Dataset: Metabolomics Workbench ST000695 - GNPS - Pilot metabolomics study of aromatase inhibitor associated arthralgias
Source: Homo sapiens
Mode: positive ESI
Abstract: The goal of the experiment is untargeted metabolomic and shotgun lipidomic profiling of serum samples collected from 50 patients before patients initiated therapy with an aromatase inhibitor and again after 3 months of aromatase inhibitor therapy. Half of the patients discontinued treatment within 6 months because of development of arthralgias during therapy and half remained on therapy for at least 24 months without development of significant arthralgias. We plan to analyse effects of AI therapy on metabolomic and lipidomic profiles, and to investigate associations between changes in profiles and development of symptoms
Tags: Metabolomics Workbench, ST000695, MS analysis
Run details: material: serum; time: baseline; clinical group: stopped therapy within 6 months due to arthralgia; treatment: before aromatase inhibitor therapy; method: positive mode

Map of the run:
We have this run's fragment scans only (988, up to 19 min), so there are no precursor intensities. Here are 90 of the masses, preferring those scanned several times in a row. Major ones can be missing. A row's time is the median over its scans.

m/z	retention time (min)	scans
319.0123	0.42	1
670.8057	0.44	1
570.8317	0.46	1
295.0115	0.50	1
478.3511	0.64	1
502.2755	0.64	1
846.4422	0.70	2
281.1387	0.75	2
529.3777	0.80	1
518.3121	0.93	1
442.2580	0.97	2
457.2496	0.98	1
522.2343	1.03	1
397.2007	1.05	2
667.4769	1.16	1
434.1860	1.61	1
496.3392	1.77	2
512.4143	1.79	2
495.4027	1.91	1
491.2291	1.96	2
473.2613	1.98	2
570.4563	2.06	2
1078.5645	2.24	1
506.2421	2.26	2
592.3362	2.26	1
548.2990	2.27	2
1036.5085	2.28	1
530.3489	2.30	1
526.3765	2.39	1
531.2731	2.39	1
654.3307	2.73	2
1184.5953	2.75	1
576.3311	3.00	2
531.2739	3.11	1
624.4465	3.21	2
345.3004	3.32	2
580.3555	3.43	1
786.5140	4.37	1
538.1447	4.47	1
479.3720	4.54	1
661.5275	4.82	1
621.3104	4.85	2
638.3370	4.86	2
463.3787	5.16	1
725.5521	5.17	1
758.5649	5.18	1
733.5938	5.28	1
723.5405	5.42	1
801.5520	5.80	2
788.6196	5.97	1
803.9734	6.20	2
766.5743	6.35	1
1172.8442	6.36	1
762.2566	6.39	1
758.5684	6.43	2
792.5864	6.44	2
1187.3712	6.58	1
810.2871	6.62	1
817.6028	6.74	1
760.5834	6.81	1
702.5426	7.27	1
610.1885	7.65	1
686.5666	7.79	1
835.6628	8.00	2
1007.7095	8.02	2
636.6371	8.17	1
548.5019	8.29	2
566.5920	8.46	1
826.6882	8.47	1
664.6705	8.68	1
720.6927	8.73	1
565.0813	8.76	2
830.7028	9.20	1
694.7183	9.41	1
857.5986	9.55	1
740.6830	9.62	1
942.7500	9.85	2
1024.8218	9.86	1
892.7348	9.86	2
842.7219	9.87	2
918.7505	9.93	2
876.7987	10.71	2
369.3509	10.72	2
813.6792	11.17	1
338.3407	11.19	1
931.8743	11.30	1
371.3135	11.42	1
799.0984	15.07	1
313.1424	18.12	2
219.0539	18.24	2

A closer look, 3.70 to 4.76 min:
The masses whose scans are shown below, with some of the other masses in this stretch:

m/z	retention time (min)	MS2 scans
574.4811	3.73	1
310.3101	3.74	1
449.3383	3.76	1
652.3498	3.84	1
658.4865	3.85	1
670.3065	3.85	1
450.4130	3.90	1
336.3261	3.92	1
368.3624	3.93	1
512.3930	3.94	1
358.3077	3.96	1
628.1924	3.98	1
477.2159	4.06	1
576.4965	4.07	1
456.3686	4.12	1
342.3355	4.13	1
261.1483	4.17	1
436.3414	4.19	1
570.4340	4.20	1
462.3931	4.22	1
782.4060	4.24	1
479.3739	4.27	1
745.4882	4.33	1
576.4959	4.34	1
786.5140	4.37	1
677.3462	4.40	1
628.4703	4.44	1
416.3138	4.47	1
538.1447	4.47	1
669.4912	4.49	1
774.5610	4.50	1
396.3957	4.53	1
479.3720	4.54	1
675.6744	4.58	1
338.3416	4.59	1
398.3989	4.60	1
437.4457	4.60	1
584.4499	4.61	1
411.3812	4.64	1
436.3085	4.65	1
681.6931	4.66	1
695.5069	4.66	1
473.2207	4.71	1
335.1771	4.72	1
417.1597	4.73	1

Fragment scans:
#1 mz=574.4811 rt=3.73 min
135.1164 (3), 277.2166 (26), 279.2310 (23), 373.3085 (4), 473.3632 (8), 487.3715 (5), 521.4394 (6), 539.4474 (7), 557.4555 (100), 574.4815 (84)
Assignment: Composition C36H64NO4+; not identified further.
Peak assignments: 277.2166: C18H29O2+; 279.2310: C18H31O2+; 373.3085: C25H41O2+; 473.3632: C30H49O4+; 521.4394: C36H57O2+ (loss of 2 H2O + NH3); 539.4474: C36H59O3+ (loss of H2O + NH3); 557.4555: C36H61O4+ (loss of NH3); 574.4815: precursor

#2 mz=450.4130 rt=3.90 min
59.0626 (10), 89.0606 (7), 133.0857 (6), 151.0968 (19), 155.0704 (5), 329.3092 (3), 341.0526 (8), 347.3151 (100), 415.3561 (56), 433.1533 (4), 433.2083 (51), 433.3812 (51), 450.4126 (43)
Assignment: Likely formula C25H52O5 ([M+NH4]+, ion C25H56NO5+).

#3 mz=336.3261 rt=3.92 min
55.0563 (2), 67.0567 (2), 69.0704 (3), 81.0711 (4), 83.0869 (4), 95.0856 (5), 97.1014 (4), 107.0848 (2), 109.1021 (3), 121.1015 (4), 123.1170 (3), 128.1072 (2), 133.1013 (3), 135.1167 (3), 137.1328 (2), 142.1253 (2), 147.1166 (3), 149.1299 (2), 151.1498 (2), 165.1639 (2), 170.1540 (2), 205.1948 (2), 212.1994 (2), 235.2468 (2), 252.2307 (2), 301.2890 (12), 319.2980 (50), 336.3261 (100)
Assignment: Composition C22H42NO+; not identified further.

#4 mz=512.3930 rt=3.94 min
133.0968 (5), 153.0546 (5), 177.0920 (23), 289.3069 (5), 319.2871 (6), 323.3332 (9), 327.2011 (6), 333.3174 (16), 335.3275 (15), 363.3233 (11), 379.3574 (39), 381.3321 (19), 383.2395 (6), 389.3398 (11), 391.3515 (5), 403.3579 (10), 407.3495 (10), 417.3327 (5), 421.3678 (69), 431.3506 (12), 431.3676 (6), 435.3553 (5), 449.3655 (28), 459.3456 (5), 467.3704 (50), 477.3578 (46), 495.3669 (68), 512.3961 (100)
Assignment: Likely formula C29H50O6 ([M+NH4]+, ion C29H54NO6+).
Peak assignments: 153.0546: C8H9O3+; 177.0920: C11H13O2+; 323.3332: C22H43O+; 333.3174: C23H41O+; 379.3574: C25H47O2+; 389.3398: C26H45O2+; 403.3579: C27H47O2+; 421.3678: C27H49O3+ (loss of C2H5NO3); 431.3506: C28H47O3+; 449.3655: C28H49O4+ (loss of CH5NO2); 459.3456: C29H47O4+ (loss of 2 H2O + NH3); 477.3578: C29H49O5+ (loss of H2O + NH3); 495.3669: C29H51O6+ (loss of NH3); 512.3961: precursor

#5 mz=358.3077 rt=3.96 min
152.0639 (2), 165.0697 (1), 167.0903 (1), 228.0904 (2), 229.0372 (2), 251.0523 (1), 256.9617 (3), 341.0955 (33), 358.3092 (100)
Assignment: Composition C22H41NNaO+; not identified further. Another ion of the same compound would help confirm this.

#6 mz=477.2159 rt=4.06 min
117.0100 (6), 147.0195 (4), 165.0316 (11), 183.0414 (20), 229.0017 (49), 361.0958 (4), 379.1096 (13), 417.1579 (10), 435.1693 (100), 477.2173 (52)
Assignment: Tentative composition C22H39O7P2+. Class: Benzene and substituted derivatives.
Peak assignments: 165.0316: C5H10O4P+; 229.0017: C5H11O6P2+; 361.0958: C15H23O6P2+; 379.1096: C15H25O7P2+ (loss of C7H14); 417.1579: C19H31O6P2+ (loss of C3H8O); 435.1693: C19H33O7P2+ (loss of C3H6); 477.2173: precursor

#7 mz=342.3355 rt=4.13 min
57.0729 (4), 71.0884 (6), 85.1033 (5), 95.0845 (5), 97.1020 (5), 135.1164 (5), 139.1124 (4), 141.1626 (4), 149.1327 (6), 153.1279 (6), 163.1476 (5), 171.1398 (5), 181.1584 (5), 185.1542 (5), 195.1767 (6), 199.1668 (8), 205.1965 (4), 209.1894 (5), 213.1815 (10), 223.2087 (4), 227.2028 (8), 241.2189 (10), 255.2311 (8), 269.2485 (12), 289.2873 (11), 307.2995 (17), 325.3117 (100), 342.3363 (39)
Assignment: Composition C21H44NO2+; not identified further.
Chance of each structure for C21H40O2 [M+NH4]+: 10-[(1R,2S)-2-octylcyclopropyl]decanoic acid, CCCCCCCCC1CC1CCCCCCCCCC(=O)O (0.10); other (0.90)
Peak assignments: 97.1020: C7H13+; 135.1164: C10H15+; 139.1124: C9H15O+; 149.1327: C11H17+; 153.1279: C10H17O+; 163.1476: C12H19+; 181.1584: C12H21O+; 185.1542: C11H21O2+; 255.2311: C16H31O2+ (loss of C5H13N); 269.2485: C17H33O2+ (loss of C4H11N); 307.2995: C21H39O+ (loss of H2O + NH3); 325.3117: C21H41O2+ (loss of NH3); 342.3363: precursor

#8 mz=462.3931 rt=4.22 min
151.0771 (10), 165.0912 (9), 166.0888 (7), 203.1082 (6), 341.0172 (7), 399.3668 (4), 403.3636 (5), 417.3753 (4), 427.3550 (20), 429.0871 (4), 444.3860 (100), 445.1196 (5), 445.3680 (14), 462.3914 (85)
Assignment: Candidate ion formulas, none certain: C29H52NO3+ 0.94. The first would be C29H51NO3 as [M+H]+. If C29H52NO3+: assigned ions: 445.3680 C29H49O3+, 444.3860 C29H50NO2+, 203.1082 C13H15O2+, 165.0912 C10H13O2+. Mass differences fit NH3 to 445.3680, H2O to 444.3860.

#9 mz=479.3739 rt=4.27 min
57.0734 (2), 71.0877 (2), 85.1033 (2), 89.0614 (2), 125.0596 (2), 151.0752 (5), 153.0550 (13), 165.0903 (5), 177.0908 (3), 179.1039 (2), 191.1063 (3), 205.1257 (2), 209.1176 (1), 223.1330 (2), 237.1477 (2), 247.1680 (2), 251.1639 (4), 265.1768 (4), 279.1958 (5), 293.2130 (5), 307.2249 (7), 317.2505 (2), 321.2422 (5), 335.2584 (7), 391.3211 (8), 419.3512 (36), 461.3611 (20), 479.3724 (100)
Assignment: Likely formula C29H50O5 ([M+H]+, ion C29H51O5+).
Peak assignments: 125.0596: C7H9O2+; 151.0752: C9H11O2+; 153.0550: C8H9O3+; 165.0903: C10H13O2+; 177.0908: C11H13O2+; 191.1063: C12H15O2+; 209.1176: C12H17O3+; 223.1330: C13H19O3+; 237.1477: C14H21O3+; 251.1639: C15H23O3+; 279.1958: C17H27O3+; 293.2130: C18H29O3+; 317.2505: C21H33O2+; 321.2422: C20H33O3+; 335.2584: C21H35O3+; 391.3211: C25H43O3+ (loss of C4H8O2); 419.3512: C27H47O3+ (loss of C2H4O2); 461.3611: C29H49O4+ (loss of H2O); 479.3724: precursor

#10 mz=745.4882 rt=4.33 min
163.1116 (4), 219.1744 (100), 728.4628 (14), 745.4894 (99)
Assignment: Tentatively CC(C)(C)c1cc(Cn2c(=O)n(Cc3cc(C(C)(C)C)c(O)c(C(C)(C)C)c3)c(=O)n(Cc3cc(C(C)(C)C)c(O)c(C(C)(C)C)c3)c2=O)ccc1O (C44H61N3O6, [M+NH4]+). Class: Benzene and substituted derivatives.
Chance of each structure for C44H61N3O6 [M+NH4]+: CC(C)(C)c1cc(Cn2c(=O)n(Cc3cc(C(C)(C)C)c(O)c(C(C)(C)C)c3)c(=O)n(Cc3cc(C(C)(C)C)c(O)c(C(C)(C)C)c3)c2=O)ccc1O (0.67); other (0.33)
Peak assignments: 163.1116: C11H15O+; 219.1744: C15H23O+; 728.4628: C44H62N3O6+ (loss of NH3); 745.4894: precursor

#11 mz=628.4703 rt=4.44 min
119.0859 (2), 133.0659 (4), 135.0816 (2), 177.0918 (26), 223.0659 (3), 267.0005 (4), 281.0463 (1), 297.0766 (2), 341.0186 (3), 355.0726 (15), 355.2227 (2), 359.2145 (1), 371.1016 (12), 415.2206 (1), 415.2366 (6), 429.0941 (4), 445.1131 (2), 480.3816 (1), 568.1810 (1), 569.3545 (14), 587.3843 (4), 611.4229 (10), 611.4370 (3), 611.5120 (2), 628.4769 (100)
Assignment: Fragments with one fitting formula: 135.0816 C9H11O+, 119.0859 C9H11+.

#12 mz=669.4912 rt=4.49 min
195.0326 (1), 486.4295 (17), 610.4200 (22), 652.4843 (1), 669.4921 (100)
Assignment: Probably SM 30:1;O2, C35H71N2O6P, as [M+Na]+.
Peak assignments: 610.4200: C32H62NNaO6P+ (loss of C3H9N); 669.4921: precursor

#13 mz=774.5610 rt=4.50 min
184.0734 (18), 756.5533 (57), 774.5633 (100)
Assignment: Probably PC 34:2;O, C42H80NO9P, as [M+H]+.
Peak assignments: 184.0734: C5H15NO4P+; 756.5533: C42H79NO8P+ (loss of H2O); 774.5633: precursor

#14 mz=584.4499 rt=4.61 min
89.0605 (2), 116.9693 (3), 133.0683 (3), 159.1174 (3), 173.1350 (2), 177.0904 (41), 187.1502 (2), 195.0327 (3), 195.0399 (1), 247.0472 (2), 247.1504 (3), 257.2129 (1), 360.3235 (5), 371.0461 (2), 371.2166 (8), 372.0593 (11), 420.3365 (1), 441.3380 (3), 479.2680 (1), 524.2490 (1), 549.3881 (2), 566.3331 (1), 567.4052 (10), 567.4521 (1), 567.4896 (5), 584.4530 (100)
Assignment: Likely formula C33H58O7 ([M+NH4]+, ion C33H62NO7+). A better scan would help confirm this.
Peak assignments: 159.1174: C12H15+; 177.0904: C11H13O2+; 247.1504: C19H19+; 584.4530: precursor

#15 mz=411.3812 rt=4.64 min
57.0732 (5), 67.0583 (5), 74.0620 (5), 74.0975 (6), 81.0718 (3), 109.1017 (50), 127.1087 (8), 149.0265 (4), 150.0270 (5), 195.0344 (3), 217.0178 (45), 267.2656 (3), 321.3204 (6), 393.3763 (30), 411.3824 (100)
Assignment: Tentative composition C26H51O3+.
Peak assignments: 109.1017: C8H13+; 393.3763: C26H49O2+ (loss of H2O); 411.3824: precursor

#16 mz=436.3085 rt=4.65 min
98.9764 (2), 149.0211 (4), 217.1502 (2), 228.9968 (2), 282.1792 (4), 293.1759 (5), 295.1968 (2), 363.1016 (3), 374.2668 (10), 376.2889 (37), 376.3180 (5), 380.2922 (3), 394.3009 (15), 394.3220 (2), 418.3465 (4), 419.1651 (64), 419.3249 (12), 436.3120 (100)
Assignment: Mass differences fit C2H2O to 394.3009, C2H4O2 to 376.2889.

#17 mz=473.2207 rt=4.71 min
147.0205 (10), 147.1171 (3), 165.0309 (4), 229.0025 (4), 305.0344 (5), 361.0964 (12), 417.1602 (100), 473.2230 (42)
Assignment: Candidate ion formulas, none certain: C23H39O6P2+ 0.33. Mass differences fit C4H8 to 417.1602.

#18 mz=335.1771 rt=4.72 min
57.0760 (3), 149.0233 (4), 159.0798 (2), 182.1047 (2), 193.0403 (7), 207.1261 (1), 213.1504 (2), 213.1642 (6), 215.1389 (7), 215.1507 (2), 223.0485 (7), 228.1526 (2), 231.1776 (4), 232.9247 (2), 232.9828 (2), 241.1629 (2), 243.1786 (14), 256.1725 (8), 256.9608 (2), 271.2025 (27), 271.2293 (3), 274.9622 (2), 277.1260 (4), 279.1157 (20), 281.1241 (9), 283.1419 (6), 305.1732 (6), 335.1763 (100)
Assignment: Tentative composition C19H28O3P+. May be an in-source fragment.

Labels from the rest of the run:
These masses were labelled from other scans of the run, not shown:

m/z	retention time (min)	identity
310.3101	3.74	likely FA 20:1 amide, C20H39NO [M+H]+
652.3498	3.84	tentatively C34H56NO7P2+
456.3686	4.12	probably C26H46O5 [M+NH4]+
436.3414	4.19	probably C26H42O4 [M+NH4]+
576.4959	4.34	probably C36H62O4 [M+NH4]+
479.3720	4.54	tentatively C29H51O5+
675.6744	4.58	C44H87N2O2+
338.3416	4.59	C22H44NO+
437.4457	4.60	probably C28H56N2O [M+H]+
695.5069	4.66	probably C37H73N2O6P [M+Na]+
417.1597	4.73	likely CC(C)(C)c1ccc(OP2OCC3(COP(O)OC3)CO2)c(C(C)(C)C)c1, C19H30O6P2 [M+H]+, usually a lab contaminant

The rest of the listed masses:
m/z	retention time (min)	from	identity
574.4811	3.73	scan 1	C36H64NO4+
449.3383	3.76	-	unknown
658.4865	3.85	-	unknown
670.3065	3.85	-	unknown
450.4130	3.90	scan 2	probably C25H52O5 [M+NH4]+
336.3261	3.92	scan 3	probably C22H42NO+
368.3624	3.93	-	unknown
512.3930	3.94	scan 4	probably C29H50O6 [M+NH4]+
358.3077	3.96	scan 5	probably C22H41NNaO+
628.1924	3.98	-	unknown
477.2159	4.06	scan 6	tentatively C22H39O7P2+
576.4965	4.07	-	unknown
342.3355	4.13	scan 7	C21H44NO2+
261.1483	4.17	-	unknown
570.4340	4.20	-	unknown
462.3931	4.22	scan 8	unknown
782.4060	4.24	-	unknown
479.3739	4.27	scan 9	probably C29H50O5 [M+H]+
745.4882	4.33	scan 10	tentatively CC(C)(C)c1cc(Cn2c(=O)n(Cc3cc(C(C)(C)C)c(O)c(C(C)(C)C)c3)c(=O)n(Cc3cc(C(C)(C)C)c(O)c(C(C)(C)C)c3)c2=O)ccc1O, C44H61N3O6 [M+NH4]+, usually a lab contaminant
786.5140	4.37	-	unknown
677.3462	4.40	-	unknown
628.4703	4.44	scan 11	unknown
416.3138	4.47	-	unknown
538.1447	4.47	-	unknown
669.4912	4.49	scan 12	likely SM 30:1;O2, C35H71N2O6P [M+Na]+
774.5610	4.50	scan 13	likely PC 34:2;O, C42H80NO9P [M+H]+
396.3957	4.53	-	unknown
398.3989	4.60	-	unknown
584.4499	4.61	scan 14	probably C33H58O7 [M+NH4]+
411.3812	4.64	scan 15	tentatively C26H51O3+
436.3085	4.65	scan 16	unknown
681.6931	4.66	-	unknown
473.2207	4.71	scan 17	unknown
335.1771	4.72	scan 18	tentatively C19H28O3P+